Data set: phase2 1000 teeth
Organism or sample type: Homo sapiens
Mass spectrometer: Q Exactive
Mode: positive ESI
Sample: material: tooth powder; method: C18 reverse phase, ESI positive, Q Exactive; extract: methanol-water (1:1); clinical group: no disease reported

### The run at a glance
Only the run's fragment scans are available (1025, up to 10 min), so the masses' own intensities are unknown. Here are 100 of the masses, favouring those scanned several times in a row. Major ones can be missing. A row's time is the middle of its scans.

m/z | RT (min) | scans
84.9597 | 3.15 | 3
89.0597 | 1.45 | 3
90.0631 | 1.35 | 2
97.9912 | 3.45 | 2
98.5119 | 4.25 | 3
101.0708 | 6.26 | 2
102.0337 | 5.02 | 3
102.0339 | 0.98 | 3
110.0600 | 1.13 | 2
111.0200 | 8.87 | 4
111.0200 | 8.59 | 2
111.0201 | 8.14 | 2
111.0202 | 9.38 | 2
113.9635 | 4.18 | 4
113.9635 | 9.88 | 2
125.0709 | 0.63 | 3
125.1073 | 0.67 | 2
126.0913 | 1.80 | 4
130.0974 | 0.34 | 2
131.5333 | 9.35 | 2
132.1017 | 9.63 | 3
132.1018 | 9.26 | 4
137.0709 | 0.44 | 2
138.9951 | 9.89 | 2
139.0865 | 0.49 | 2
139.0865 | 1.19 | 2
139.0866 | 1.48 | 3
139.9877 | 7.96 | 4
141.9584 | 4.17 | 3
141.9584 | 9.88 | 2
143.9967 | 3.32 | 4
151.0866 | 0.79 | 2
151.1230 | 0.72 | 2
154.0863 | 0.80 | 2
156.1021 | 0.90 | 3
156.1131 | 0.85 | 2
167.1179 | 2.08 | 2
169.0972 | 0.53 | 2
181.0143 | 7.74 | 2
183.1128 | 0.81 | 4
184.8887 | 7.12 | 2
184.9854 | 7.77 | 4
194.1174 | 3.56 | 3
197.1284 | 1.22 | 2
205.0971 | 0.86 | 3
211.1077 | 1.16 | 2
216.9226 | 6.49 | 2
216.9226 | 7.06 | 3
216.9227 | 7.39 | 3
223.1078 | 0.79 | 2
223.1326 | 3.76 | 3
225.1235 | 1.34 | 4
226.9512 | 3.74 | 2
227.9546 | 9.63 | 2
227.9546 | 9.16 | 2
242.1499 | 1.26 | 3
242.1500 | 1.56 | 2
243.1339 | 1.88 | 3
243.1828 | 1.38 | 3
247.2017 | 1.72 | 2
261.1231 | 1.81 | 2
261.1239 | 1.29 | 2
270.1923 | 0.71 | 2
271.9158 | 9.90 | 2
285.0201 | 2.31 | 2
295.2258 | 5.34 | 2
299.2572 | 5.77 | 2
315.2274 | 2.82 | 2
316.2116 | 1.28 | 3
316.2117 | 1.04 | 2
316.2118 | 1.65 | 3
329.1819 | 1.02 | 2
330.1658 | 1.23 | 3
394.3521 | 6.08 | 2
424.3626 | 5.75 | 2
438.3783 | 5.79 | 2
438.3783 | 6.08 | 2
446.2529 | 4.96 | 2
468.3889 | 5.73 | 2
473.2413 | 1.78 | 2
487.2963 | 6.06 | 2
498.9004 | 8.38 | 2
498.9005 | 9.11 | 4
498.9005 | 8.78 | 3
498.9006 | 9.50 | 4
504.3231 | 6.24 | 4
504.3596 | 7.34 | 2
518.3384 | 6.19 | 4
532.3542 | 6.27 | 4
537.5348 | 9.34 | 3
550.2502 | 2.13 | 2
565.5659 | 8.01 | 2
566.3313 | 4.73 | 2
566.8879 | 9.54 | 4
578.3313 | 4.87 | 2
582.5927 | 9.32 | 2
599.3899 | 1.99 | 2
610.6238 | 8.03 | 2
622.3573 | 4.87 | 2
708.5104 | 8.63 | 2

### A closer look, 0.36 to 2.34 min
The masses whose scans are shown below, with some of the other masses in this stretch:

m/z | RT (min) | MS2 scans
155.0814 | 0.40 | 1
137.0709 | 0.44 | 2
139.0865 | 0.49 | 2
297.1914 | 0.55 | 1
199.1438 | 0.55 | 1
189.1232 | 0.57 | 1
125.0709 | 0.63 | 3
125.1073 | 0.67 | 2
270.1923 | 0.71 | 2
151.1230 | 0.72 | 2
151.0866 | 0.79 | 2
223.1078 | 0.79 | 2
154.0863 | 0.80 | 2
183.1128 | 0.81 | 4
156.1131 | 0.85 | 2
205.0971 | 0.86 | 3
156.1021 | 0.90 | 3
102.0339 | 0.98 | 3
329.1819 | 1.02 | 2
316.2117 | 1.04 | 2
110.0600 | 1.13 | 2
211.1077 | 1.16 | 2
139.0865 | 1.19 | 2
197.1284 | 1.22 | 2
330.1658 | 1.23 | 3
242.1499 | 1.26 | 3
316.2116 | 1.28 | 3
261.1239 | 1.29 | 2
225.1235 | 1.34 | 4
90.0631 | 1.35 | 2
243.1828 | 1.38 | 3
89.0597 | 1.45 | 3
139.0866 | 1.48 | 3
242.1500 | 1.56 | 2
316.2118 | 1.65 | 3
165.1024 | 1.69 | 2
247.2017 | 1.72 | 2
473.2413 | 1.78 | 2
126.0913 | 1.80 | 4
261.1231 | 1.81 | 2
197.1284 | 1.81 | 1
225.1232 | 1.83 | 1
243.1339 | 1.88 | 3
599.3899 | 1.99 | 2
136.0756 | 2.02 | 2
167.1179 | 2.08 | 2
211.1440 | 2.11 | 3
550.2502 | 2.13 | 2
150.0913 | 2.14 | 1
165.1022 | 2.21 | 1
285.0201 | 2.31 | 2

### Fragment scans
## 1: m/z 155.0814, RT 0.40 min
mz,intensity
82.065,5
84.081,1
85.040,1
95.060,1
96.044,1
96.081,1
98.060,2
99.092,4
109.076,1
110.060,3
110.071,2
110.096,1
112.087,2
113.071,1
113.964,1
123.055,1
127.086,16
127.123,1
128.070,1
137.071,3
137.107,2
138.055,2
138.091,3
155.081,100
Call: Composition C7H11N2O2+; not identified further.
Peak assignments: 155.081 C7H11N2O2+ (precursor) | 138.055 C7H8NO2+ (NH3 lost) | 137.071 C7H9N2O+ (H2O lost) | 128.070 C6H10NO2+ (HCN lost) | 127.086 C6H11N2O+ (CO lost) | 123.055 C6H7N2O+ (CH4O lost) | 113.071 C5H9N2O+ (C2H2O lost) | 110.060 C6H8NO+ (CH3NO lost) | 109.076 C6H9N2+ (CH2O2 lost) | 99.092 C5H11N2+ (C2O2 lost) | 98.060 C5H8NO+ (C2H3NO lost) | 96.081 C6H10N+ (CHNO2 lost) | 96.044 C5H6NO+ (C2H5NO lost) | 95.060 C5H7N2+ (C2H4O2 lost) | 84.081 C5H10N+ (C2HNO2 lost) | 82.065 C5H8N+ (C2H3NO2 lost)

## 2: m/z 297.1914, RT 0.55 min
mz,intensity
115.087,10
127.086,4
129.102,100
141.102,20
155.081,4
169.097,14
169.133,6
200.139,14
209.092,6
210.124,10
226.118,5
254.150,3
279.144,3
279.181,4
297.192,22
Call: Tentative composition C14H25N4O3+.
Ranked candidates for C14H24N4O3 [M+H]+: CC1NC(=O)C(CCCCN)NC(=O)C2CCCN2C1=O, p=0.09 | CC1NC(=O)C2CCCN2C(=O)C(CCCN)N(C)C1=O (in silico), p=0.05 | CC1NC(=O)C2CCCN2C(=O)C(CCCCN)NC1=O (in silico), p=0.04 | none of these, p=0.82
Peak assignments: 297.192 C14H25N4O3+ (precursor) | 279.181 C14H23N4O2+ (H2O lost) | 226.118 C10H16N3O3+ (C4H9N lost) | 210.124 C10H16N3O2+ (C4H9NO lost) | 209.092 C10H13N2O3+ (C4H12N2 lost) | 200.139 C9H18N3O2+ (C5H7NO lost) | 169.133 C9H17N2O+ | 169.097 C8H13N2O2+ | 155.081 C7H11N2O2+ | 141.102 C7H13N2O+ | 129.102 C6H13N2O+ | 127.086 C6H11N2O+ | 115.087 C5H11N2O+

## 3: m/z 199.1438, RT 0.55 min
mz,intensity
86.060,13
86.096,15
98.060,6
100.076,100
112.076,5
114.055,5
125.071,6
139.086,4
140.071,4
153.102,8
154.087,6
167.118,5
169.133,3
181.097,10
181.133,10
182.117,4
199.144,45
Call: Composition C10H19N2O2+; not identified further.
Peak assignments: 199.144 C10H19N2O2+ (precursor) | 182.117 C10H16NO2+ (NH3 lost) | 181.133 C10H17N2O+ (H2O lost) | 167.118 C9H15N2O+ (CH4O lost) | 154.087 C8H12NO2+ (C2H7N lost) | 153.102 C8H13N2O+ (C2H6O lost) | 140.071 C7H10NO2+ (C3H9N lost) | 125.071 C6H9N2O+ (C4H10O lost) | 114.055 C5H8NO2+ (C5H11N lost) | 112.076 C6H10NO+ (C4H9NO lost) | 100.076 C5H10NO+ (C5H9NO lost) | 98.060 C5H8NO+ | 86.096 C5H12N+ | 86.060 C4H8NO+

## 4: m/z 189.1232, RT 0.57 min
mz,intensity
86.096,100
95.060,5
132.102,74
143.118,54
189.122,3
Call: Ion C8H17N2O3+, likely [M+H]+ of C8H16N2O3; structure open. Likely class: Carboxylic acids and derivatives.
Ranked candidates for C8H16N2O3 [M+H]+: Gly-Ile, CCC(C)C(NC(=O)CN)C(=O)O, p=0.16 | Gly-Leu, CC(C)CC(NC(=O)CN)C(=O)O, p=0.12 | none of these, p=0.72
Peak assignments: 189.122 C8H17N2O3+ (precursor) | 143.118 C7H15N2O+ (CH2O2 lost) | 132.102 C6H14NO2+ (C2H3NO lost) | 95.060 C5H7N2+ | 86.096 C5H12N+

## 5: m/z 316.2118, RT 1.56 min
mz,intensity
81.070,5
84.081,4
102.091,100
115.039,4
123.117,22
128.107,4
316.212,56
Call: Ion C16H30NO5+, likely [M+H]+ of C16H29NO5; structure open. Likely class: Fatty Acyls.
Ranked candidates for C16H29NO5 [M+H]+: COC(=O)CCC(=O)OCCN1C(C)(C)CC(O)CC1(C)C, p=0.11 | CC1(C)CC(OC(=O)CCCC(=O)O)CC(C)(C)N1CCO (in silico), p=0.03 | COC(=O)CCC(=O)OC1CC(C)(C)N(CCO)C(C)(C)C1 (in silico), p=0.03 | none of these, p=0.83
Peak assignments: 316.212 C16H30NO5+ (precursor) | 123.117 C9H15+ | 102.091 C5H12NO+ | 84.081 C5H10N+ | 81.070 C6H9+

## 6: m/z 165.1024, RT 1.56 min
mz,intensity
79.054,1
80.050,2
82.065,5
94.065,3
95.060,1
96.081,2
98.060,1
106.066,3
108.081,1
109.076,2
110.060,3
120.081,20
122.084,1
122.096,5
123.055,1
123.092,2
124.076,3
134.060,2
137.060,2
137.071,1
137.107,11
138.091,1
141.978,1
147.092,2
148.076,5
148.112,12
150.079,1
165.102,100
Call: Composition C9H13N2O+; not identified further.
Peak assignments: 165.102 C9H13N2O+ (precursor) | 148.076 C9H10NO+ (NH3 lost) | 147.092 C9H11N2+ (H2O lost) | 138.091 C8H12NO+ (HCN lost) | 137.107 C8H13N2+ (CO lost) | 137.071 C7H9N2O+ (C2H4 lost) | 134.060 C8H8NO+ (CH5N lost) | 124.076 C7H10NO+ (C2H3N lost) | 123.092 C7H11N2+ (C2H2O lost) | 123.055 C6H7N2O+ (C3H6 lost) | 122.096 C8H12N+ (HNCO lost) | 120.081 C8H10N+ (CH3NO lost) | 110.060 C6H8NO+ (C3H5N lost) | 109.076 C6H9N2+ (C3H4O lost) | 108.081 C7H10N+ (C2H3NO lost) | 106.066 C7H8N+ (C2H5NO lost) | 98.060 C5H8NO+ (C4H5N lost) | 96.081 C6H10N+ (C3H3NO lost) | 95.060 C5H7N2+ (C4H6O lost) | 94.065 C6H8N+ (C3H5NO lost) | 82.065 C5H8N+ (C4H5NO lost) | 80.050 C5H6N+ (C4H7NO lost) | 79.054 C6H7+ (C3H6N2O lost)

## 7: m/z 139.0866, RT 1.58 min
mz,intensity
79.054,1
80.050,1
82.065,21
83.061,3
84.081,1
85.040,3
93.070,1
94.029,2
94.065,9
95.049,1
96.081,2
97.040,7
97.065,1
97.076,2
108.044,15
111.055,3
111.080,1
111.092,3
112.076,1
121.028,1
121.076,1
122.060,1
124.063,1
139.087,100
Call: Composition C7H11N2O+; not identified further.
Peak assignments: 139.087 C7H11N2O+ (precursor) | 122.060 C7H8NO+ (NH3 lost) | 121.076 C7H9N2+ (H2O lost) | 112.076 C6H10NO+ (HCN lost) | 111.092 C6H11N2+ (CO lost) | 111.055 C5H7N2O+ (C2H4 lost) | 108.044 C6H6NO+ (CH5N lost) | 97.076 C5H9N2+ (C2H2O lost) | 97.065 C6H9O+ (CH2N2 lost) | 97.040 C4H5N2O+ (C3H6 lost) | 96.081 C6H10N+ (HNCO lost) | 95.049 C6H7O+ (CH4N2 lost) | 94.065 C6H8N+ (CH3NO lost) | 94.029 C5H4NO+ (C2H7N lost) | 85.040 C3H5N2O+ (C4H6 lost) | 84.081 C5H10N+ (C2HNO lost) | 83.061 C4H7N2+ (C3H4O lost) | 82.065 C5H8N+ (C2H3NO lost) | 80.050 C5H6N+ (C2H5NO lost) | 79.054 C6H7+ (CH4N2O lost)

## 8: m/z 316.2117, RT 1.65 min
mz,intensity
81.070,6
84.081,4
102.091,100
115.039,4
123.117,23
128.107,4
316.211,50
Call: Ion C16H30NO5+, likely [M+H]+ of C16H29NO5; structure open. Likely class: Fatty Acyls.
Ranked candidates for C16H29NO5 [M+H]+: COC(=O)CCC(=O)OCCN1C(C)(C)CC(O)CC1(C)C, p=0.11 | CC1(C)CC(OC(=O)CCCC(=O)O)CC(C)(C)N1CCO (in silico), p=0.03 | COC(=O)CCC(=O)OC1CC(C)(C)N(CCO)C(C)(C)C1 (in silico), p=0.03 | none of these, p=0.83
Peak assignments: 316.211 C16H30NO5+ (precursor) | 123.117 C9H15+ | 115.039 C5H7O3+ | 102.091 C5H12NO+ | 81.070 C6H9+

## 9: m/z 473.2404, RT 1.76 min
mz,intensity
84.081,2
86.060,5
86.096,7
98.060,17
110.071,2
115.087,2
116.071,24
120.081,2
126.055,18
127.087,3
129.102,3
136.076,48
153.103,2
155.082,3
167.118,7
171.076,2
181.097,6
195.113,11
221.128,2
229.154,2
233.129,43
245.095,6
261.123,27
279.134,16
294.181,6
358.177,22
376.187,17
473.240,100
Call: Ion C24H33N4O6+, likely [M+H]+ of C24H32N4O6; structure open. Likely class: Polypeptides.
Ranked candidates for C24H32N4O6 [M+H]+: O=C(O)C1CCCN1C(=O)C(Cc1ccc(O)cc1)NC(=O)C1CCCN1C(=O)C1CCCN1 (in silico), p=0.23 | none of these, p=0.77
Peak assignments: 473.240 C24H33N4O6+ (precursor) | 376.187 C19H26N3O5+ (C5H7NO lost) | 294.181 C15H24N3O3+ | 279.134 C14H19N2O4+ | 261.123 C14H17N2O3+ | 245.095 C18H13O+ | 233.129 C13H17N2O2+ | 221.128 C12H17N2O2+ | 195.113 C10H15N2O2+ | 181.097 C9H13N2O2+ | 171.076 C7H11N2O3+ | 167.118 C9H15N2O+ | 155.082 C7H11N2O2+ | 153.103 C8H13N2O+ | 136.076 C8H10NO+ | 129.102 C6H13N2O+ | 127.087 C6H11N2O+ | 126.055 C6H8NO2+ | 116.071 C5H10NO2+ | 98.060 C5H8NO+ | 86.096 C5H12N+ | 86.060 C4H8NO+

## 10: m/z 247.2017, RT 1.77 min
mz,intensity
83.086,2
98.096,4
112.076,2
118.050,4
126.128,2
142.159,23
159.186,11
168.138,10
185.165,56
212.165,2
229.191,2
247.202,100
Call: Ion C12H27N2O3+, likely [M+H]+ of C12H26N2O3; structure open. Likely class: Carboxylic acids and derivatives.
Ranked candidates for C12H26N2O3 [M+H]+: NCCCCCCCCCNC(=O)OCCO (in silico), p=0.13 | none of these, p=0.87
Peak assignments: 247.202 C12H27N2O3+ (precursor) | 185.165 C10H21N2O+ (C2H6O2 lost) | 168.138 C10H18NO+ | 159.186 C9H23N2+ (C3H4O3 lost) | 142.159 C9H20N+ | 118.050 C4H8NO3+ | 112.076 C6H10NO+ | 98.096 C6H12N+ | 83.086 C6H11+

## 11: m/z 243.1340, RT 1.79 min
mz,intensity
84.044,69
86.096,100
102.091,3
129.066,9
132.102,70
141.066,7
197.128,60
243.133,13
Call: Composition C11H19N2O4+; not identified further.
Peak assignments: 243.133 C11H19N2O4+ (precursor) | 197.128 C10H17N2O2+ (CH2O2 lost) | 141.066 C6H9N2O2+ | 132.102 C6H14NO2+ | 129.066 C5H9N2O2+ | 86.096 C5H12N+ | 84.044 C4H6NO+

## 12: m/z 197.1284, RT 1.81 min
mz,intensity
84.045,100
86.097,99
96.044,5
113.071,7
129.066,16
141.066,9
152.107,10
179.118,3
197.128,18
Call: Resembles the [M+H]+ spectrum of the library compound (C=CC=CC(=O)NCCCCCN, m/z 183.1492); the precursor differs by +O -H2. That gives C10H16N2O2 ([M+H]+). Most simply CH2 oxidized to a carbonyl, position undetermined. The link is tentative.
Peak assignments: 197.128 C10H17N2O2+ (precursor) | 179.118 C10H15N2O+ (H2O lost) | 152.107 C9H14NO+ (CH3NO lost) | 141.066 C6H9N2O2+ (C4H8 lost) | 113.071 C5H9N2O+ (C5H8O lost) | 96.044 C5H6NO+ | 86.097 C5H12N+ | 84.045 C4H6NO+

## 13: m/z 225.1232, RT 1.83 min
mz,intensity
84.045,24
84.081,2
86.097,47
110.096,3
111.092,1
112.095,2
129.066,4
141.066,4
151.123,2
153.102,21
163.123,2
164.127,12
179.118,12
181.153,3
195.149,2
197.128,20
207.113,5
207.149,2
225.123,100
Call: Tentative composition C11H17N2O3+.
Peak assignments: 225.123 C11H17N2O3+ (precursor) | 207.113 C11H15N2O2+ (H2O lost) | 197.128 C10H17N2O2+ (CO lost) | 179.118 C10H15N2O+ (CH2O2 lost) | 163.123 C10H15N2+ (CH2O3 lost) | 153.102 C8H13N2O+ (C3H4O2 lost) | 141.066 C6H9N2O2+ (C5H8O lost) | 129.066 C5H9N2O2+ (C6H8O lost) | 110.096 C7H12N+ | 86.097 C5H12N+ | 84.081 C5H10N+ | 84.045 C4H6NO+

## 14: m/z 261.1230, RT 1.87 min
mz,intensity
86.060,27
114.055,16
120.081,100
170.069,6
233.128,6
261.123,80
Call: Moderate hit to cyclo(Phe-4-Hyp), O=C1NC(Cc2ccccc2)C(=O)N2CC(O)CC12; C14H16N2O3 as [M+H]+. The formula is firmer than the structure.
Peak assignments: 261.123 C14H17N2O3+ (precursor) | 233.128 C13H17N2O2+ (CO lost) | 120.081 C8H10N+ | 114.055 C5H8NO2+

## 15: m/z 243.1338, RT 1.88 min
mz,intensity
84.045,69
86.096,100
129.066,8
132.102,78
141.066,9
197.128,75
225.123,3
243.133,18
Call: Composition C11H19N2O4+; not identified further. Likely class: Carboxylic acids and derivatives.
Peak assignments: 243.133 C11H19N2O4+ (precursor) | 197.128 C10H17N2O2+ (CH2O2 lost) | 141.066 C6H9N2O2+ | 132.102 C6H14NO2+ | 129.066 C5H9N2O2+ | 86.096 C5H12N+ | 84.045 C4H6NO+

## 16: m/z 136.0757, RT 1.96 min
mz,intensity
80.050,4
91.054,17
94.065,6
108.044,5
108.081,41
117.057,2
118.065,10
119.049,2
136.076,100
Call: Composition C8H10NO+; not identified further.
Peak assignments: 136.076 C8H10NO+ (precursor) | 118.065 C8H8N+ (H2O lost) | 108.081 C7H10N+ (CO lost) | 108.044 C6H6NO+ (C2H4 lost) | 94.065 C6H8N+ (C2H2O lost) | 91.054 C7H7+ (CH3NO lost) | 80.050 C5H6N+ (C3H4O lost)

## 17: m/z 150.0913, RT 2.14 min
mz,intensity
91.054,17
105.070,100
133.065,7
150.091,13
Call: Composition C9H12NO+; not identified further. Likely class: Benzene and substituted derivatives.
Peak assignments: 150.091 C9H12NO+ (precursor) | 133.065 C9H9O+ (NH3 lost) | 105.070 C8H9+ (CH3NO lost) | 91.054 C7H7+ (C2H5NO lost)

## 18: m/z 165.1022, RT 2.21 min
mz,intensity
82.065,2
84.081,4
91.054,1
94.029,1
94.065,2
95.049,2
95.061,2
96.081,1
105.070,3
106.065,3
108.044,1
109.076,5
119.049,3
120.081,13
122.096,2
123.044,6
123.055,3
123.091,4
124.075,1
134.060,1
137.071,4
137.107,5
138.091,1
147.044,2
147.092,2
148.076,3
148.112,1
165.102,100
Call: Composition C9H13N2O+; not identified further.
Peak assignments: 165.102 C9H13N2O+ (precursor) | 148.076 C9H10NO+ (NH3 lost) | 147.092 C9H11N2+ (H2O lost) | 138.091 C8H12NO+ (HCN lost) | 137.107 C8H13N2+ (CO lost) | 137.071 C7H9N2O+ (C2H4 lost) | 134.060 C8H8NO+ (CH5N lost) | 124.075 C7H10NO+ (C2H3N lost) | 123.091 C7H11N2+ (C2H2O lost) | 123.055 C6H7N2O+ (C3H6 lost) | 122.096 C8H12N+ (HNCO lost) | 120.081 C8H10N+ (CH3NO lost) | 119.049 C8H7O+ (CH6N2 lost) | 109.076 C6H9N2+ (C3H4O lost) | 108.044 C6H6NO+ (C3H7N lost) | 106.065 C7H8N+ (C2H5NO lost) | 105.070 C8H9+ (CH4N2O lost) | 96.081 C6H10N+ (C3H3NO lost) | 95.061 C5H7N2+ (C4H6O lost) | 95.049 C6H7O+ (C3H6N2 lost) | 94.065 C6H8N+ (C3H5NO lost) | 94.029 C5H4NO+ (C4H9N lost) | 91.054 C7H7+ (C2H6N2O lost) | 84.081 C5H10N+ (C4H3NO lost) | 82.065 C5H8N+ (C4H5NO lost)

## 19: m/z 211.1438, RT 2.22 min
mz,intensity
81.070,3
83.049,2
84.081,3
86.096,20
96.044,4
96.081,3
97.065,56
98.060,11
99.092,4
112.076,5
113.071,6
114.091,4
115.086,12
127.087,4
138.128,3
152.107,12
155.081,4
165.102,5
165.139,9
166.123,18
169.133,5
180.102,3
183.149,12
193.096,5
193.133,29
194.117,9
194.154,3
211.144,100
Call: Ion C11H19N2O2+, likely [M+H]+ of C11H18N2O2; structure open.
Peak assignments: 211.144 C11H19N2O2+ (precursor) | 194.117 C11H16NO2+ (NH3 lost) | 193.133 C11H17N2O+ (H2O lost) | 183.149 C10H19N2O+ (CO lost) | 180.102 C10H14NO2+ (CH5N lost) | 169.133 C9H17N2O+ (C2H2O lost) | 166.123 C10H16NO+ (CH3NO lost) | 165.139 C10H17N2+ (CH2O2 lost) | 165.102 C9H13N2O+ (C2H6O lost) | 155.081 C7H11N2O2+ (C4H8 lost) | 152.107 C9H14NO+ (C2H5NO lost) | 138.128 C9H16N+ (C2H3NO2 lost) | 127.087 C6H11N2O+ (C5H8O lost) | 115.086 C5H11N2O+ (C6H8O lost) | 114.091 C6H12NO+ (C5H7NO lost) | 113.071 C5H9N2O+ (C6H10O lost) | 112.076 C6H10NO+ (C5H9NO lost) | 99.092 C5H11N2+ | 98.060 C5H8NO+ | 97.065 C6H9O+ | 96.081 C6H10N+ | 96.044 C5H6NO+ | 86.096 C5H12N+ | 84.081 C5H10N+ | 83.049 C5H7O+ | 81.070 C6H9+

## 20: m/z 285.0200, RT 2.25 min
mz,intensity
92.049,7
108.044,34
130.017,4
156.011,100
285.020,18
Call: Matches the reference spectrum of Sulfachloropyridazine. Formula C10H9ClN4O2S, ion [M+H]+, structure Nc1ccc(S(=O)(=O)Nc2ccc(Cl)nn2)cc1. Compound class: Benzenoids > Benzene and substituted derivatives.
Peak assignments: 285.020 C10H10ClN4O2S+ (precursor) | 156.011 C6H6NO2S+ | 130.017 C4H5ClN3+ | 108.044 C6H6NO+ | 92.049 C6H6N+

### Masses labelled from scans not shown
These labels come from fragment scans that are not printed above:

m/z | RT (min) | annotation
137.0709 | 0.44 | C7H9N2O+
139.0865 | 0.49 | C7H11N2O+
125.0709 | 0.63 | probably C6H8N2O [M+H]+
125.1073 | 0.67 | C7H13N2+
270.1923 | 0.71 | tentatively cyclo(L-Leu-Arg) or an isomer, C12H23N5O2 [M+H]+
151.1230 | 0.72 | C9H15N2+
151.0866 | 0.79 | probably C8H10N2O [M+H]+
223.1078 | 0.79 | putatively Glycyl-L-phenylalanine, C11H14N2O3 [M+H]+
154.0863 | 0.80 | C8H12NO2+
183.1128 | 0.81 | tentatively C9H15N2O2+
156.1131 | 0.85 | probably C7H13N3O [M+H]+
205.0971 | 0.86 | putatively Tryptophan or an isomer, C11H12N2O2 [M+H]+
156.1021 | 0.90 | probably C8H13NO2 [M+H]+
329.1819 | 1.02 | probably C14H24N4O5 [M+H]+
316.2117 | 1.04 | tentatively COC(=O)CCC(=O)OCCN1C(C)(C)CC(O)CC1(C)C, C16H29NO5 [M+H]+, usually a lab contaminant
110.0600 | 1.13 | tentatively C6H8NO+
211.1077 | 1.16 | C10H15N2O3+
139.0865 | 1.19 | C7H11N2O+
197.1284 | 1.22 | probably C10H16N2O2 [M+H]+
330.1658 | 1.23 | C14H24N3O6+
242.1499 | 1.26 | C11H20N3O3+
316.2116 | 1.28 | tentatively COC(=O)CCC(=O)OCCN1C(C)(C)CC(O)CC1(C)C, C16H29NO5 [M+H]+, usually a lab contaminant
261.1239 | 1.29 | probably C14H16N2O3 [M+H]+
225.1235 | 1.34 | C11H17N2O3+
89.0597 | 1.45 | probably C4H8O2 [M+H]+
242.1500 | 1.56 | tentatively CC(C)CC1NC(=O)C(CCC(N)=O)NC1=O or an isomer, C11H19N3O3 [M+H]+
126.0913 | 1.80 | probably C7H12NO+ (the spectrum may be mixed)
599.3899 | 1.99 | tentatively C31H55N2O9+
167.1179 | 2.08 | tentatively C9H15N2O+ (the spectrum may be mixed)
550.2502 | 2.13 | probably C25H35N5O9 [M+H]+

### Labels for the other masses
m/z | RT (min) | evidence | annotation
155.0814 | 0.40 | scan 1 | C7H11N2O2+
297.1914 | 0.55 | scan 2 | tentatively C14H25N4O3+
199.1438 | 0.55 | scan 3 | C10H19N2O2+
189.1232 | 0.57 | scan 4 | probably C8H16N2O3 [M+H]+
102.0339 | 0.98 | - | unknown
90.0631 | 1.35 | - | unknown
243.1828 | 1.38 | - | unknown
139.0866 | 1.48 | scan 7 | C7H11N2O+
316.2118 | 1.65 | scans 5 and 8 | probably C16H29NO5 [M+H]+
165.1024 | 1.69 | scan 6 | C9H13N2O+
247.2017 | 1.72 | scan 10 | probably C12H26N2O3 [M+H]+
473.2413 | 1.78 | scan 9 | probably C24H32N4O6 [M+H]+
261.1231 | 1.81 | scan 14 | tentatively cyclo(Phe-4-Hyp) or an isomer, C14H16N2O3 [M+H]+
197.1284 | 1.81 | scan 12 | probably C10H16N2O2 [M+H]+
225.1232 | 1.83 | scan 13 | tentatively C11H17N2O3+
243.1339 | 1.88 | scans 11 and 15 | C11H19N2O4+
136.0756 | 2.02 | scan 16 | C8H10NO+
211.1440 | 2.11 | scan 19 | probably C11H18N2O2 [M+H]+
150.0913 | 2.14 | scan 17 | C9H12NO+
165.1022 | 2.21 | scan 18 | C9H13N2O+
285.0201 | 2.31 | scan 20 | putatively Sulfachloropyridazine, C10H9ClN4O2S [M+H]+, often an added standard